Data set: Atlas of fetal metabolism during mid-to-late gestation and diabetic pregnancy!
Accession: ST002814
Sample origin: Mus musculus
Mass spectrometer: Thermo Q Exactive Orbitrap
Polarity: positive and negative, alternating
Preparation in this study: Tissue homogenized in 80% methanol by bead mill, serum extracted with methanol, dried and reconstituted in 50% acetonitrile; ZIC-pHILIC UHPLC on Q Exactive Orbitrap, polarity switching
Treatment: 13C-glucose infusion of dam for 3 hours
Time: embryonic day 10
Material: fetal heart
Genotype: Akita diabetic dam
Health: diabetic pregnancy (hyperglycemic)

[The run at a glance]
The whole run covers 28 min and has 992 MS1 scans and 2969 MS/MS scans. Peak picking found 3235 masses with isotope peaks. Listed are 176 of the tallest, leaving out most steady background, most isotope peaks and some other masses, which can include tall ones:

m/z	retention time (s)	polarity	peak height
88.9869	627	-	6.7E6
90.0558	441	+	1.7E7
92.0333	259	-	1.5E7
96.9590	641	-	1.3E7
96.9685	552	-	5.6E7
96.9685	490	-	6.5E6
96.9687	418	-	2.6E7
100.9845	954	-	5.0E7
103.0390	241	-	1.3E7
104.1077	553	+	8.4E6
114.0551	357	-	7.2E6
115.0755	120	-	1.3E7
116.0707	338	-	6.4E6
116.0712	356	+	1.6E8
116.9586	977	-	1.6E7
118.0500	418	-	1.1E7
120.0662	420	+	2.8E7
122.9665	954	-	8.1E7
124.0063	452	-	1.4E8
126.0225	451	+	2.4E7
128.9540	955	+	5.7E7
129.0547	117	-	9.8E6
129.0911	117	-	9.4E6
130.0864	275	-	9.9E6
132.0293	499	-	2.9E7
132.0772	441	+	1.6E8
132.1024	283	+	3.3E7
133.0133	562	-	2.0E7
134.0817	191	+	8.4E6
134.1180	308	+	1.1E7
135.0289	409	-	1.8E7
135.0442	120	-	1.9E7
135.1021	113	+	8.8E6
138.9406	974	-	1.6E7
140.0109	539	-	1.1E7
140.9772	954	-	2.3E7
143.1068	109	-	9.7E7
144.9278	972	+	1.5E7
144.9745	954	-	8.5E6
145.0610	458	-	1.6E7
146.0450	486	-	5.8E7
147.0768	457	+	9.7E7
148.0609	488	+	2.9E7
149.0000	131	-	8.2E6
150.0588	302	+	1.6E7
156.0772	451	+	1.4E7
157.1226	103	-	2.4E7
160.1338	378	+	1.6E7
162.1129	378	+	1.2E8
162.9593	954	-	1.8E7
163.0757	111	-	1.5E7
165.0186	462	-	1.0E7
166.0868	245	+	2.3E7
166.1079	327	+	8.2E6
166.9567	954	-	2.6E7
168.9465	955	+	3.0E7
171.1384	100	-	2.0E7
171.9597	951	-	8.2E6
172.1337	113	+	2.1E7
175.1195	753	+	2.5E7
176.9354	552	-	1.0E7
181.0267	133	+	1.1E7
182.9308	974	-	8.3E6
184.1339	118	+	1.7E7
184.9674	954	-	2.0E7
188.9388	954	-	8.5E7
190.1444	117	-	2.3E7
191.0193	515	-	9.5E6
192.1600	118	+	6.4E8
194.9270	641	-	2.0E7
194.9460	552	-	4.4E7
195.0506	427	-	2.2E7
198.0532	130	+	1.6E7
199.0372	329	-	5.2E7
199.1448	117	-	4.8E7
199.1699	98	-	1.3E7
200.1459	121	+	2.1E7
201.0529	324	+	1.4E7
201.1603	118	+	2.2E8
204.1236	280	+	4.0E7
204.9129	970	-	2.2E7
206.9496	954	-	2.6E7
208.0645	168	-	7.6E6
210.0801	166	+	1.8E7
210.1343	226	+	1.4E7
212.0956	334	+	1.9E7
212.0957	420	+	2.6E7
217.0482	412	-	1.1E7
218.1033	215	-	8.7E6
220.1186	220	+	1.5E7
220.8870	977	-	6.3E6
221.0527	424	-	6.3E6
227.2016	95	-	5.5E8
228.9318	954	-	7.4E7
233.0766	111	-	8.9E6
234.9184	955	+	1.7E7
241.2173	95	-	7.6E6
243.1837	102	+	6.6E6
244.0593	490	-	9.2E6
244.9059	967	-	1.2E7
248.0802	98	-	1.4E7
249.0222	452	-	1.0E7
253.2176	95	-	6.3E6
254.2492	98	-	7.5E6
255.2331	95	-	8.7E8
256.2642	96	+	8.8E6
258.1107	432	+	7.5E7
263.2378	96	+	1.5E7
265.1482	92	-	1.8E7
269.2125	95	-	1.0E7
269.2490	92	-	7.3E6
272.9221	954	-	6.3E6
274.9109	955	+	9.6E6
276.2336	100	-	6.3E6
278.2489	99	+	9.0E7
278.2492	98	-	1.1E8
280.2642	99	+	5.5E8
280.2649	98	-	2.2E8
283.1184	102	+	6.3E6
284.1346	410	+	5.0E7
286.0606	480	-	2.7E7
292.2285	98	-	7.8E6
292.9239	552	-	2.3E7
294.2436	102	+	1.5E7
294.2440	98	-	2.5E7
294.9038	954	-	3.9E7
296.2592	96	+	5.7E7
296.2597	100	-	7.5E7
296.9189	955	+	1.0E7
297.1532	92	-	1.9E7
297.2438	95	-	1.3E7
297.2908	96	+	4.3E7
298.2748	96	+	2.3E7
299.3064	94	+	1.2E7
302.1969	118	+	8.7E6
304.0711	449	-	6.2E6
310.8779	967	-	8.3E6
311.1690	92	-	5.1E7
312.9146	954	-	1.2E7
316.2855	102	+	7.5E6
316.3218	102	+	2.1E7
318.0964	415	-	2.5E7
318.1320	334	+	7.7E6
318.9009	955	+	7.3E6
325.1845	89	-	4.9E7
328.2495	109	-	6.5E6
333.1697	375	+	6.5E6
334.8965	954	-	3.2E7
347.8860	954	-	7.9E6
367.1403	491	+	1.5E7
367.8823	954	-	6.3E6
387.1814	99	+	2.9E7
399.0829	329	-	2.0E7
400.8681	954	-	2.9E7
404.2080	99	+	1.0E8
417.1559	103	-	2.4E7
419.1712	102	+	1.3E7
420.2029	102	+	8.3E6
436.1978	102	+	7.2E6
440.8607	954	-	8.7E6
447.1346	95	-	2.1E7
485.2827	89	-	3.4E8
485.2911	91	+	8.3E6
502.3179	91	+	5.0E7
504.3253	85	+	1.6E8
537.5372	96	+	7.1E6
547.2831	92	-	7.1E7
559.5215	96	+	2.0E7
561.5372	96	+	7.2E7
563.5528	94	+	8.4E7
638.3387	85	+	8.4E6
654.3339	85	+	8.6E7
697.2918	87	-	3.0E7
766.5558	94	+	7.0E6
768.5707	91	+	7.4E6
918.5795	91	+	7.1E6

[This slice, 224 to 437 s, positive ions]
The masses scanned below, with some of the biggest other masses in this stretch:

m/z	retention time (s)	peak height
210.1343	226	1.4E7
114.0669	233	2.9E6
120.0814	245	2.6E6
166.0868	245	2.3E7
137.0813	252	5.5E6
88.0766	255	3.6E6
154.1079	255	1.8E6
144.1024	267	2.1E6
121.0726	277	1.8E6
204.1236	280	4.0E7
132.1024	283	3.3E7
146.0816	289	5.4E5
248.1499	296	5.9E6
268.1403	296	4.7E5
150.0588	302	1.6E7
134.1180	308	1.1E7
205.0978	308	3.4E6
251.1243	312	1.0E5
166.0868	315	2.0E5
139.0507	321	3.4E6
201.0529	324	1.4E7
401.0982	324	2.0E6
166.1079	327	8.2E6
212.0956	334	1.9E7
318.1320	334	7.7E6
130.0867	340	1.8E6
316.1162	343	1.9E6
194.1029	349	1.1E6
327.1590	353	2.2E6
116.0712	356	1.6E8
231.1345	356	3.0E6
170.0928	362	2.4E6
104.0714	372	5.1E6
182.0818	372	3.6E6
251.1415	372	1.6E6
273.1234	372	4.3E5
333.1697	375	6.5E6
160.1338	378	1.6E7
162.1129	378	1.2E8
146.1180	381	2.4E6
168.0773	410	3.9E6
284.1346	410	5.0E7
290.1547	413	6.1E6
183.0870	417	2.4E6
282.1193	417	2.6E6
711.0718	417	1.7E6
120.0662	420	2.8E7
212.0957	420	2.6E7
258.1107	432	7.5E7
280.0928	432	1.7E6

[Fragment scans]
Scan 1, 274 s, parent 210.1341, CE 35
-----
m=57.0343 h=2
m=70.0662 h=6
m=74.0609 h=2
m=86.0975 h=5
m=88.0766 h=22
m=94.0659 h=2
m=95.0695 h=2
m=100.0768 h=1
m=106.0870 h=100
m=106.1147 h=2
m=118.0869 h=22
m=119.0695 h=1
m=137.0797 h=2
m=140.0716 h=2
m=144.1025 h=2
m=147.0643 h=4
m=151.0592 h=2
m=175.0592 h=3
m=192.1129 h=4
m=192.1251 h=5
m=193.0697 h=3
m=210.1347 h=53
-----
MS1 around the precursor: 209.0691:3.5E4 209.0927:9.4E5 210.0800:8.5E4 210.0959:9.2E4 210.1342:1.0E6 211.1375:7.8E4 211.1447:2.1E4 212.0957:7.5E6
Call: [M+H]+ of C8H19NO5, probably bis-tris, OCCN(CCO)C(CO)(CO)CO.
Structure candidates for C8H19NO5 [M+H]+, most likely first: bis-tris, OCCN(CCO)C(CO)(CO)CO (85%); something else (15%)
Peak formulas, by exact mass: 70.0662 C4H8N+; 86.0975 C5H12N+; 88.0766 C4H10NO+; 106.0870 C4H12NO2+ from *N(CCO)CCO; 118.0869 C5H12NO2+ (C3H8O3 lost); 192.1251 C8H18NO4+ (H2O lost); 210.1347 C8H20NO5+ precursor

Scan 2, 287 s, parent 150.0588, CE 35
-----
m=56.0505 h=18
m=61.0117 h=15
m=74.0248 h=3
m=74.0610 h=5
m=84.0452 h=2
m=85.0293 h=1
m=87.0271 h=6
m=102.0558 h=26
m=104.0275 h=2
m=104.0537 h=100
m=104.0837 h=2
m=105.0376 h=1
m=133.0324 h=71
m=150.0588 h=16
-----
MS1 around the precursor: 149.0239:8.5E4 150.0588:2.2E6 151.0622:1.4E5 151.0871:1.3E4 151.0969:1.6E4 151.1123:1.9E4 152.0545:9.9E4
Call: Level 2: Methionine | C5H11NO2S | [M+H]+ | CSCCC(N)C(=O)O.
Peak formulas, by exact mass: 56.0505 C3H6N+ (C2H6O2S lost); 61.0117 C2H5S+ (C3H7NO2 lost); 74.0248 C2H4NO2+ (C3H8S lost); 74.0610 C3H8NO+ (C2H4OS lost); 84.0452 C4H6NO+; 85.0293 C4H5O2+; 87.0271 C4H7S+ (CH5NO2 lost); 102.0558 C4H8NO2+ (CH4S lost); 104.0537 C4H10NS+ (CH2O2 lost); 105.0376 C4H9OS+ (CH3NO lost); 133.0324 C5H9O2S+ (NH3 lost); 150.0588 C5H12NO2S+ precursor

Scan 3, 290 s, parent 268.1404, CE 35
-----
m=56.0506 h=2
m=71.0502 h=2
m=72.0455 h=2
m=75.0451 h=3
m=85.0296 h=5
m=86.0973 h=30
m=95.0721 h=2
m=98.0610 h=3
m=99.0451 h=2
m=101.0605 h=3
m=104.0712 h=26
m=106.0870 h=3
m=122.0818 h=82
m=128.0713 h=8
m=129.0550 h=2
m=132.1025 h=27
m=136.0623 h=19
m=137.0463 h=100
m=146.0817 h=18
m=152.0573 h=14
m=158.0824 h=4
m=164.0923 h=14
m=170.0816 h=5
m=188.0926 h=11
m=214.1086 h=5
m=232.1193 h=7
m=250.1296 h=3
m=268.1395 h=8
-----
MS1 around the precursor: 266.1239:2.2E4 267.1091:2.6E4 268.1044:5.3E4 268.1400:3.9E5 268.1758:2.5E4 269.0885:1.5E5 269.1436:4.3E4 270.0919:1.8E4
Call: C11H18N5O3+; most likely C11H17N5O3 as [M+H]+. No structure assigned. This scan alone may not settle the call.
Peak formulas, by exact mass: 85.0296 C4H5O2+; 86.0973 C5H12N+; 104.0712 C4H10NO2+; 122.0818 C4H12NO3+; 128.0713 C6H10NO2+; 132.1025 C6H14NO2+; 136.0623 C5H6N5+; 137.0463 C5H5N4O+; 146.0817 C6H12NO3+; 152.0573 C5H6N5O+; 170.0816 C8H12NO3+ (C3H6N4 lost); 214.1086 C11H12N5+ (3 H2O lost); 232.1193 C11H14N5O+ (2 H2O lost); 268.1395 C11H18N5O3+ precursor

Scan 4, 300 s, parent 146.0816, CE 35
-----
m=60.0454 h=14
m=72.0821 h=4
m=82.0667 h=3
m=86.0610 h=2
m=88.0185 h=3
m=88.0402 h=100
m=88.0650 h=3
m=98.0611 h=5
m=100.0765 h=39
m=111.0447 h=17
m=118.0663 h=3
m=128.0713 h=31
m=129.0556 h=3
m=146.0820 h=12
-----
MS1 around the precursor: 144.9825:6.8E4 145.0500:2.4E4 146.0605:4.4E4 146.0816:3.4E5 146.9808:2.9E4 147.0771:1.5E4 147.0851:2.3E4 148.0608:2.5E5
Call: C6H12NO3+; most likely C6H11NO3 as [M+H]+. No structure assigned.
Structure candidates for C6H11NO3 [M+H]+, most likely first: 3-hydroxy-2-(prop-2-enylamino)propanoic acid, C=CCNC(CO)C(=O)O (4%); 2-(methylamino)-4-oxopentanoic acid, CNC(CC(C)=O)C(=O)O (in silico) (3%); 2-amino-2-methyl-4-oxopentanoic acid, CC(=O)CC(C)(N)C(=O)O (in silico) (3%); something else (90%)
Peak formulas, by exact mass: 60.0454 C2H6NO+ (C4H6O2 lost); 72.0821 C4H10N+ (C2H2O3 lost); 88.0402 C3H6NO2+ (C3H6O lost); 98.0611 C5H8NO+ (CH4O2 lost); 100.0765 C5H10NO+ (CH2O2 lost); 111.0447 C6H7O2+ (H2O + NH3 lost); 128.0713 C6H10NO2+ (H2O lost); 146.0820 C6H12NO3+ precursor

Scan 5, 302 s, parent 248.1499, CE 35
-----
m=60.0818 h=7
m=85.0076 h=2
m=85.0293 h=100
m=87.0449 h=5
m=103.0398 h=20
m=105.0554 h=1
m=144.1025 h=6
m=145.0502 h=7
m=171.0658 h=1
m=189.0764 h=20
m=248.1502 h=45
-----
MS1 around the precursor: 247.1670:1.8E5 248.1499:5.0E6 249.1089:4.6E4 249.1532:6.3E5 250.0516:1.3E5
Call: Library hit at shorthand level: CAR 4:0;O | C11H21NO5 | [M+H]+.
Peak formulas, by exact mass: 60.0818 C3H10N+; 85.0293 C4H5O2+; 103.0398 C4H7O3+; 144.1025 C7H14NO2+; 189.0764 C8H13O5+ (C3H9N lost); 248.1502 C11H22NO5+ precursor

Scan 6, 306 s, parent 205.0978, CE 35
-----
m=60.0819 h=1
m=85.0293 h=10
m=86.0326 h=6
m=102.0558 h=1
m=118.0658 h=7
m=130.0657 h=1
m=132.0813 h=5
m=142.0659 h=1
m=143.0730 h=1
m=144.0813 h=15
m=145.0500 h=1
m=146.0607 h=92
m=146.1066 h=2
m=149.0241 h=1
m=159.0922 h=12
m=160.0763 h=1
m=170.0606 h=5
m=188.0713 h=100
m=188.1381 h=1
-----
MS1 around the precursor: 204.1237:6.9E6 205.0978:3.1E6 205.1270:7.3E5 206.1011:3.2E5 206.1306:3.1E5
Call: Putatively Tryptophan (C11H12N2O2, [M+H]+): NC(Cc1c[nH]c2ccccc12)C(=O)O Ambiguous: O=C(O)CNCc1c[nH]c2ccccc12 fits too.
Peak formulas, by exact mass: 118.0658 C8H8N+ (C3H5NO2 lost); 130.0657 C9H8N+ (C2H5NO2 lost); 132.0813 C9H10N+ (C2H3NO2 lost); 142.0659 C10H8N+ (CH5NO2 lost); 144.0813 C10H10N+ (CH3NO2 lost); 146.0607 C9H8NO+ (C2H5NO lost); 159.0922 C10H11N2+ (CH2O2 lost); 160.0763 C10H10NO+ (CH3NO lost); 170.0606 C11H8NO+ (H2O + NH3 lost); 188.0713 C11H10NO2+ (NH3 lost)

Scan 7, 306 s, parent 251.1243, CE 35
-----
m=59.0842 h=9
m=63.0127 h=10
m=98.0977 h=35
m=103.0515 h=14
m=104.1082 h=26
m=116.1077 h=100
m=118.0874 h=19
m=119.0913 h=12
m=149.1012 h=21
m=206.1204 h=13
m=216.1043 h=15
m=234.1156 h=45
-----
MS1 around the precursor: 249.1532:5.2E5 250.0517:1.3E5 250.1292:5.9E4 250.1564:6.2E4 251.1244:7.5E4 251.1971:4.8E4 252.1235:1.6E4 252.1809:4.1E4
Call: Fragments with one fitting formula: 118.0874 C5H12NO2+, 116.1077 C6H14NO+, 104.1082 C5H14NO+, 98.0977 C6H12N+.

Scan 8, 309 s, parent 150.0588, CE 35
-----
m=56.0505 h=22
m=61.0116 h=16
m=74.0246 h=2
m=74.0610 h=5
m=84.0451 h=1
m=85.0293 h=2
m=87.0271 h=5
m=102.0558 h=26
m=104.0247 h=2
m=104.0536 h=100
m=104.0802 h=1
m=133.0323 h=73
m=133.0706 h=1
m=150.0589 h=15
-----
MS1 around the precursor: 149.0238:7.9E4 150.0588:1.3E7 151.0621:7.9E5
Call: [M+H]+ of Methionine (C5H11NO2S); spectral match. S(C)CCC(N)C(=O)O.
Peak formulas, by exact mass: 56.0505 C3H6N+ (C2H6O2S lost); 61.0116 C2H5S+ (C3H7NO2 lost); 74.0246 C2H4NO2+ (C3H8S lost); 74.0610 C3H8NO+ (C2H4OS lost); 85.0293 C4H5O2+; 87.0271 C4H7S+ (CH5NO2 lost); 102.0558 C4H8NO2+ (CH4S lost); 104.0536 C4H10NS+ (CH2O2 lost); 133.0323 C5H9O2S+ (NH3 lost); 150.0589 C5H12NO2S+ precursor

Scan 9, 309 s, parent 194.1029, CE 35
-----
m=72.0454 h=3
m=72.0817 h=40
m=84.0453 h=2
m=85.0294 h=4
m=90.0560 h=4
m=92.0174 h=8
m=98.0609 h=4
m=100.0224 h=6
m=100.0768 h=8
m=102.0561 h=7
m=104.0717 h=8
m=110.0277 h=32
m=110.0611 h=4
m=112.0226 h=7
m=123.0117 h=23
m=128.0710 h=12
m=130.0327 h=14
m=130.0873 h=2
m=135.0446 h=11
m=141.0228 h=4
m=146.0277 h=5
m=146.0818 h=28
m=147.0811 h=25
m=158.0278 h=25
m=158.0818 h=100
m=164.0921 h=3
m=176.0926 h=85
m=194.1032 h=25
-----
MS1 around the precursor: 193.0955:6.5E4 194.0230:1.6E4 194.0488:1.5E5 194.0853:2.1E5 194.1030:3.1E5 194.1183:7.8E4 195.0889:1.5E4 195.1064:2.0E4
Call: Best ion formula, uncertain: C7H16NO5+. The call may need more than this one scan. The spectrum may be mixed.
Peak formulas, by exact mass: 72.0817 C4H10N+; 85.0294 C4H5O2+; 98.0609 C5H8NO+; 100.0768 C5H10NO+ (C2H6O4 lost); 102.0561 C4H8NO2+ (C3H8O3 lost); 104.0717 C4H10NO2+ (C3H6O3 lost); 128.0710 C6H10NO2+; 146.0818 C6H12NO3+ (CH4O2 lost); 158.0818 C7H12NO3+ (2 H2O lost); 176.0926 C7H14NO4+ (H2O lost); 194.1032 C7H16NO5+ precursor

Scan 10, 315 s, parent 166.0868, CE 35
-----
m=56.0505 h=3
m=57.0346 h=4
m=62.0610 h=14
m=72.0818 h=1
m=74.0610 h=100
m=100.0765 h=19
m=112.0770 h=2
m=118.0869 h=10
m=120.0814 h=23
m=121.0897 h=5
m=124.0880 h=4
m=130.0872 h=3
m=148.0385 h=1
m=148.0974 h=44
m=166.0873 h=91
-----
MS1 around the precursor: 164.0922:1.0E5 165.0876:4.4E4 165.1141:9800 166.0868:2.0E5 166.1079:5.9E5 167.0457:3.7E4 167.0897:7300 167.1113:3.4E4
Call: Ion formula C9H12NO2+; adduct and structure open.
Structure candidates for C9H11NO2 [M+H]+, most likely first: 2-(4-aminophenyl)propanoic acid, CC(C(=O)O)c1ccc(N)cc1 (10%); Phenylalanine, NC(Cc1ccccc1)C(=O)O (5%); something else (85%)
Peak formulas, by exact mass: 57.0346 C3H5O+; 62.0610 C2H8NO+; 74.0610 C3H8NO+ (C6H4O lost); 100.0765 C5H10NO+ (C4H2O lost); 120.0814 C8H10N+ (CH2O2 lost); 166.0873 C9H12NO2+ precursor

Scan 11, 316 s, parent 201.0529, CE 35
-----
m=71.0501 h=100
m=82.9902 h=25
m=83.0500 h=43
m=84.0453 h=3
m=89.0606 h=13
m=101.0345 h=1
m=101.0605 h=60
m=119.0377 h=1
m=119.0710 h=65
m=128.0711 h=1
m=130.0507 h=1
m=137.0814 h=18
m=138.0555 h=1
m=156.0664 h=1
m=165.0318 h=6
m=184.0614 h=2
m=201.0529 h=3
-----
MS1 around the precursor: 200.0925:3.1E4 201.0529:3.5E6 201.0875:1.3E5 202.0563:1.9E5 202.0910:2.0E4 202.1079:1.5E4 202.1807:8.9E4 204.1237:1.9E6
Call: [M+H]+ of C5H13O6P, probably OCC(CO)(CO)COP(O)O.
Structure candidates for C5H13O6P [M+H]+, most likely first: OCC(CO)(CO)COP(O)O (72%); something else (28%)
Peak formulas, by exact mass: 71.0501 C4H7O+; 82.9902 H4O3P+; 83.0500 C5H7O+; 89.0606 C4H9O2+; 101.0605 C5H9O2+; 119.0710 C5H11O3+ from *CC(CO)(CO)CO; 165.0318 C5H10O4P+ (2 H2O lost); 201.0529 C5H14O6P+ precursor

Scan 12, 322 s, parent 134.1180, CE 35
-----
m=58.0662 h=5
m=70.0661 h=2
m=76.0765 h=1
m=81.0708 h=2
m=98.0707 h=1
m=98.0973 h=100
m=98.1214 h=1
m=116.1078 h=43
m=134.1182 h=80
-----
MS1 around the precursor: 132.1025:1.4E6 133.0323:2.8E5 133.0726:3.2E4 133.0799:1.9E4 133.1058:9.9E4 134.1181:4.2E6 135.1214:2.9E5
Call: C6H15NO2, seen as [M+H]+. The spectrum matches Diisopropanolamine, CC(O)CNCC(C)O (MSI level 2).
Peak formulas, by exact mass: 58.0662 C3H8N+ (C3H8O2 lost); 70.0661 C4H8N+; 81.0708 C6H9+ (2 H2O + NH3 lost); 98.0973 C6H12N+ (2 H2O lost); 116.1078 C6H14NO+ (H2O lost); 134.1182 C6H16NO2+ precursor

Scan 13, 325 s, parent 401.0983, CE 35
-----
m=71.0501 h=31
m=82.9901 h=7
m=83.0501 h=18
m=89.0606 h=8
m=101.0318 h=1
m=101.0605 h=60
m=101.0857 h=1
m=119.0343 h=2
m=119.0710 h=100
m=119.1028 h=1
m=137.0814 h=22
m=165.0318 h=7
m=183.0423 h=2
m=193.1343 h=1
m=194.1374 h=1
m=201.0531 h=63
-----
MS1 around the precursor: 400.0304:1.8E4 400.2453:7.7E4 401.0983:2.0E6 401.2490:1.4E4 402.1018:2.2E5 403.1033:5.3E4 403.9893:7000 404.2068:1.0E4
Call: Comes out with scan 11, and the two masses fit one molecule, C5H13O6P, as [M+H]+ there and [2M+H]+ here. That would make the ion C10H27O12P2+.
Peak formulas, by exact mass: 71.0501 C4H7O+; 82.9901 H4O3P+; 83.0501 C5H7O+; 89.0606 C4H9O2+; 101.0605 C5H9O2+; 119.0710 C5H11O3+; 137.0814 C5H13O4+; 165.0318 C5H10O4P+; 201.0531 C5H14O6P+

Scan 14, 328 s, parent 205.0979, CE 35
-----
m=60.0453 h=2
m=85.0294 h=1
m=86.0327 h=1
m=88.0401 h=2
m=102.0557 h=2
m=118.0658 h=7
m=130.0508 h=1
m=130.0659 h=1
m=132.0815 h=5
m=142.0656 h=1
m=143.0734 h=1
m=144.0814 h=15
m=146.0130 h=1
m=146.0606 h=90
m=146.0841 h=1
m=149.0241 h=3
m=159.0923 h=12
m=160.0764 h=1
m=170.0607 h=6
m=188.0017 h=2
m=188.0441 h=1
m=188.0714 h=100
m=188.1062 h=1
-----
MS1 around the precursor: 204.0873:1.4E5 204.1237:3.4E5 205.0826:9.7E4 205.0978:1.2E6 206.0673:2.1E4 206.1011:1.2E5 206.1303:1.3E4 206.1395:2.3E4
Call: [M+H]+, C11H12N2O2, NC(Cc1c[nH]c2ccccc12)C(=O)O, Tryptophan [level 2] Could also be O=C(O)CNCc1c[nH]c2ccccc12.
Peak formulas, by exact mass: 118.0658 C8H8N+ (C3H5NO2 lost); 130.0659 C9H8N+ (C2H5NO2 lost); 132.0815 C9H10N+ (C2H3NO2 lost); 142.0656 C10H8N+ (CH5NO2 lost); 144.0814 C10H10N+ (CH3NO2 lost); 146.0606 C9H8NO+ (C2H5NO lost); 159.0923 C10H11N2+ (CH2O2 lost); 160.0764 C10H10NO+ (CH3NO lost); 170.0607 C11H8NO+ (H2O + NH3 lost); 188.0714 C11H10NO2+ (NH3 lost)

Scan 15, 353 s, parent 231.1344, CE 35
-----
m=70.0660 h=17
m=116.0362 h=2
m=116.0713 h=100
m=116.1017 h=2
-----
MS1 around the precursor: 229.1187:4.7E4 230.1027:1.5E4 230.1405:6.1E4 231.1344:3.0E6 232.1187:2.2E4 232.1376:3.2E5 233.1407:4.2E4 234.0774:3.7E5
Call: Ion formula C10H19N2O4+; adduct and structure open. Likely class: Carboxylic acids and derivatives.
Peak formulas, by exact mass: 70.0660 C4H8N+; 116.0713 C5H10NO2+

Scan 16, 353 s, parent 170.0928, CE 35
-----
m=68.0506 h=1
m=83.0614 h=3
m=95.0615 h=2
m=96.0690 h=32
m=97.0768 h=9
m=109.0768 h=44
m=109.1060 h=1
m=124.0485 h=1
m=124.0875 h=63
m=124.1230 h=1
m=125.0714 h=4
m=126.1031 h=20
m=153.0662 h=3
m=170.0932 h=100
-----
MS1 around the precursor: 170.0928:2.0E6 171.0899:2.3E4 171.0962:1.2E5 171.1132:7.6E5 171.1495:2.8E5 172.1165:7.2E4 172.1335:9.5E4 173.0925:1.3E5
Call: [M+H]+ of 3-methylhistidine (C7H11N3O2); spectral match. Cn1cncc1CC(N)C(=O)O Could also be 1-Methyl-L-histidine (Cn1cnc(CC(N)C(=O)O)c1).
Peak formulas, by exact mass: 68.0506 C4H6N+; 83.0614 C4H7N2+ (C3H5NO2 lost); 95.0615 C5H7N2+ (C2H5NO2 lost); 97.0768 C5H9N2+ (C2H3NO2 lost); 109.0768 C6H9N2+ (CH3NO2 lost); 124.0875 C6H10N3+ (CH2O2 lost); 125.0714 C6H9N2O+ (CH3NO lost); 126.1031 C6H12N3+ (CO2 lost); 153.0662 C7H9N2O2+ (NH3 lost); 170.0932 C7H12N3O2+ precursor

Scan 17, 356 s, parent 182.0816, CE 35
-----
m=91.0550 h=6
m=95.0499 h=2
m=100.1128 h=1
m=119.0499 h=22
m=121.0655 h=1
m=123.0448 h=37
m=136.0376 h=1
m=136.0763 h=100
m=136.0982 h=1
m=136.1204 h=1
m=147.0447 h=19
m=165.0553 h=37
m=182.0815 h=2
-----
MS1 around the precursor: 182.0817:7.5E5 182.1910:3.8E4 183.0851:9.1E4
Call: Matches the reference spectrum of Tyrosine. Formula C9H11NO3, ion [M+H]+, structure C(c1ccc(O)cc1)C(N)C(=O)O.
Peak formulas, by exact mass: 91.0550 C7H7+ (C2H5NO3 lost); 95.0499 C6H7O+ (C3H5NO2 lost); 119.0499 C8H7O+ (CH5NO2 lost); 121.0655 C8H9O+ (CH3NO2 lost); 123.0448 C7H7O2+ (C2H5NO lost); 136.0763 C8H10NO+ (CH2O2 lost); 147.0447 C9H7O2+ (H2O + NH3 lost); 165.0553 C9H9O3+ (NH3 lost); 182.0815 C9H12NO3+ precursor

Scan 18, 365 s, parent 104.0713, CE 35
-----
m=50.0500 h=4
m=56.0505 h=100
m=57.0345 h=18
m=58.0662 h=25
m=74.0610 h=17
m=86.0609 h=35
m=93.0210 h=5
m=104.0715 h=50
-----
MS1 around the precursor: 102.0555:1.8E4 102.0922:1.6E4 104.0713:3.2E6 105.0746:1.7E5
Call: Ion formula C4H10NO2+; adduct and structure open.
Peak formulas, by exact mass: 56.0505 C3H6N+ (CH4O2 lost); 57.0345 C3H5O+ (CH5NO lost); 58.0662 C3H8N+ (CH2O2 lost); 74.0610 C3H8NO+ (CH2O lost); 86.0609 C4H8NO+ (H2O lost); 104.0715 C4H10NO2+ precursor

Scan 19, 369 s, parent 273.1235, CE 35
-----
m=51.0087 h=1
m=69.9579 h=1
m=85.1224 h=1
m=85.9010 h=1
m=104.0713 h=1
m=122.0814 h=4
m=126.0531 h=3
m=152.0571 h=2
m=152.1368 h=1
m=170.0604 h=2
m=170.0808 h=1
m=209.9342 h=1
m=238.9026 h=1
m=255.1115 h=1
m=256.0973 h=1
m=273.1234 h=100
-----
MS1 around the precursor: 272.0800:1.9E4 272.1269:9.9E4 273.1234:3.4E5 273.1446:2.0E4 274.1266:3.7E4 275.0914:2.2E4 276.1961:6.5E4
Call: Mass differences fit NH3 to 256.0973. Fragments with one fitting formula: 122.0814 C4H12NO3+, 104.0713 C4H10NO2+.

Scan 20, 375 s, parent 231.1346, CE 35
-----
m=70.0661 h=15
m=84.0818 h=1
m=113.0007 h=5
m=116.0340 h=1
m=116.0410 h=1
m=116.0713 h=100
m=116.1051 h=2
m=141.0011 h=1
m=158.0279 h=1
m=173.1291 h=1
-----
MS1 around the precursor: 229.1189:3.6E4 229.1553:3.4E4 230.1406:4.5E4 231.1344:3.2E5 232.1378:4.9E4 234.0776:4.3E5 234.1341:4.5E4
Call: Ion formula C10H19N2O4+; adduct and structure open.
Peak formulas, by exact mass: 70.0661 C4H8N+; 116.0713 C5H10NO2+

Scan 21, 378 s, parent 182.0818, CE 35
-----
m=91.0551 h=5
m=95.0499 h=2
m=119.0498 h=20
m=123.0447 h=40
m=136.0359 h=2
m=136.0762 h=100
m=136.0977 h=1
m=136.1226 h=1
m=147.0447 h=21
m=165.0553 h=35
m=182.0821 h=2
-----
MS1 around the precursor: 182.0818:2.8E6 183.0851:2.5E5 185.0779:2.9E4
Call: [M+H]+ of Tyrosine (C9H11NO3); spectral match. NC(Cc1ccc(O)cc1)C(=O)O.
Peak formulas, by exact mass: 91.0551 C7H7+ (C2H5NO3 lost); 95.0499 C6H7O+ (C3H5NO2 lost); 119.0498 C8H7O+ (CH5NO2 lost); 123.0447 C7H7O2+ (C2H5NO lost); 136.0762 C8H10NO+ (CH2O2 lost); 147.0447 C9H7O2+ (H2O + NH3 lost); 165.0553 C9H9O3+ (NH3 lost); 182.0821 C9H12NO3+ precursor

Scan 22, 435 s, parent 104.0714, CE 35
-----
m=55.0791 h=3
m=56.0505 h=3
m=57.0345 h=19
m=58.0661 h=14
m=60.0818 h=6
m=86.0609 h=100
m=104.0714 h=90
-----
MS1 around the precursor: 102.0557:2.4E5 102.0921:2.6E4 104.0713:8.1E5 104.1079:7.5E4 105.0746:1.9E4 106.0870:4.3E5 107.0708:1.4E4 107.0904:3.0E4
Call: Ion formula C4H10NO2+; adduct and structure open.
Peak formulas, by exact mass: 57.0345 C3H5O+ (CH5NO lost); 58.0661 C3H8N+ (CH2O2 lost); 60.0818 C3H10N+ (CO2 lost); 86.0609 C4H8NO+ (H2O lost); 104.0714 C4H10NO2+ precursor

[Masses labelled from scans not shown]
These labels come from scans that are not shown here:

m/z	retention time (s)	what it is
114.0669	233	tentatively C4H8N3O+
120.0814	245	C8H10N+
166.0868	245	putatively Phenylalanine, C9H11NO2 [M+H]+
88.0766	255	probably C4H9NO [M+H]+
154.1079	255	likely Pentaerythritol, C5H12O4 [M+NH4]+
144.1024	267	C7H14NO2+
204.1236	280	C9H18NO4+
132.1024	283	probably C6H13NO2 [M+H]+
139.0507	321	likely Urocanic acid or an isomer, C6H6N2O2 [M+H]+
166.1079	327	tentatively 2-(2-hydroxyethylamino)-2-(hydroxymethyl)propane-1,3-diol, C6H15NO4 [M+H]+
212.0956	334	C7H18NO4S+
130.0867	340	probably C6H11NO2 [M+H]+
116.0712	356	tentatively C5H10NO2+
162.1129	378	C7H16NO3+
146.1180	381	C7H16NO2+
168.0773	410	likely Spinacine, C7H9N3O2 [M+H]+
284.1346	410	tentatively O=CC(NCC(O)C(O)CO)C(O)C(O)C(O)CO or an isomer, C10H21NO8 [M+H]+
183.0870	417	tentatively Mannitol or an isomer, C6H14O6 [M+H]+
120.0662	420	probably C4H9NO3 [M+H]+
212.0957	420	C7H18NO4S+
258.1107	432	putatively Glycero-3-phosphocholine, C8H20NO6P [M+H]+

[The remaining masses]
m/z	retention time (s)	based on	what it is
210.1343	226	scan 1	likely bis-tris, C8H19NO5 [M+H]+, usually a lab contaminant
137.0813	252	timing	probably [M+H]+ of the molecule that gives 154.1079 (likely Pentaerythritol)
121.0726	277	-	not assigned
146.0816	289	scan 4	probably C6H11NO3 [M+H]+
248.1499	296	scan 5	putatively CAR 4:0;O, C11H21NO5 [M+H]+
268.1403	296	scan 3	probably C11H17N5O3 [M+H]+
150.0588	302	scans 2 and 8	putatively Methionine, C5H11NO2S [M+H]+
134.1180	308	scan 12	putatively Diisopropanolamine, C6H15NO2 [M+H]+, usually a lab contaminant
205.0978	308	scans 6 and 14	putatively Tryptophan or an isomer, C11H12N2O2 [M+H]+
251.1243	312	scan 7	not assigned
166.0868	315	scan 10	C9H12NO2+
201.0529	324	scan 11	likely OCC(CO)(CO)COP(O)O, C5H13O6P [M+H]+, usually a lab contaminant
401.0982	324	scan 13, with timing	probably [2M+H]+ of the molecule that gives 201.0529 (likely OCC(CO)(CO)COP(O)O), usually a lab contaminant
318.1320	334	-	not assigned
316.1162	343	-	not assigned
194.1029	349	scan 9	tentatively C7H16NO5+ (the spectrum may be mixed)
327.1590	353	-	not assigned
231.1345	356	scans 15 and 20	C10H19N2O4+
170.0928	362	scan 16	putatively 3-methylhistidine or an isomer, C7H11N3O2 [M+H]+
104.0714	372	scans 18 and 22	C4H10NO2+
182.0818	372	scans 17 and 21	putatively Tyrosine, C9H11NO3 [M+H]+
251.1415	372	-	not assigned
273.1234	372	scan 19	not assigned
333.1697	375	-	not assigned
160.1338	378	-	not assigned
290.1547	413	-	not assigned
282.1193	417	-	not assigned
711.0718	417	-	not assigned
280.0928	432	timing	probably [M+Na]+ of the molecule that gives 258.1107 (putatively Glycero-3-phosphocholine)

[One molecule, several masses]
- At 255 s, 2 masses probably come from one molecule, likely Pentaerythritol (C5H12O4): 154.1079 [M+NH4]+ and 137.0813 [M+H]+.
- At 324 s, 2 masses probably come from one molecule, likely OCC(CO)(CO)COP(O)O (C5H13O6P), usually a lab contaminant: 201.0529 [M+H]+ and 401.0982 [2M+H]+.
- At 432 s, 2 masses probably come from one molecule, putatively Glycero-3-phosphocholine (C8H20NO6P): 258.1107 [M+H]+ and 280.0928 [M+Na]+.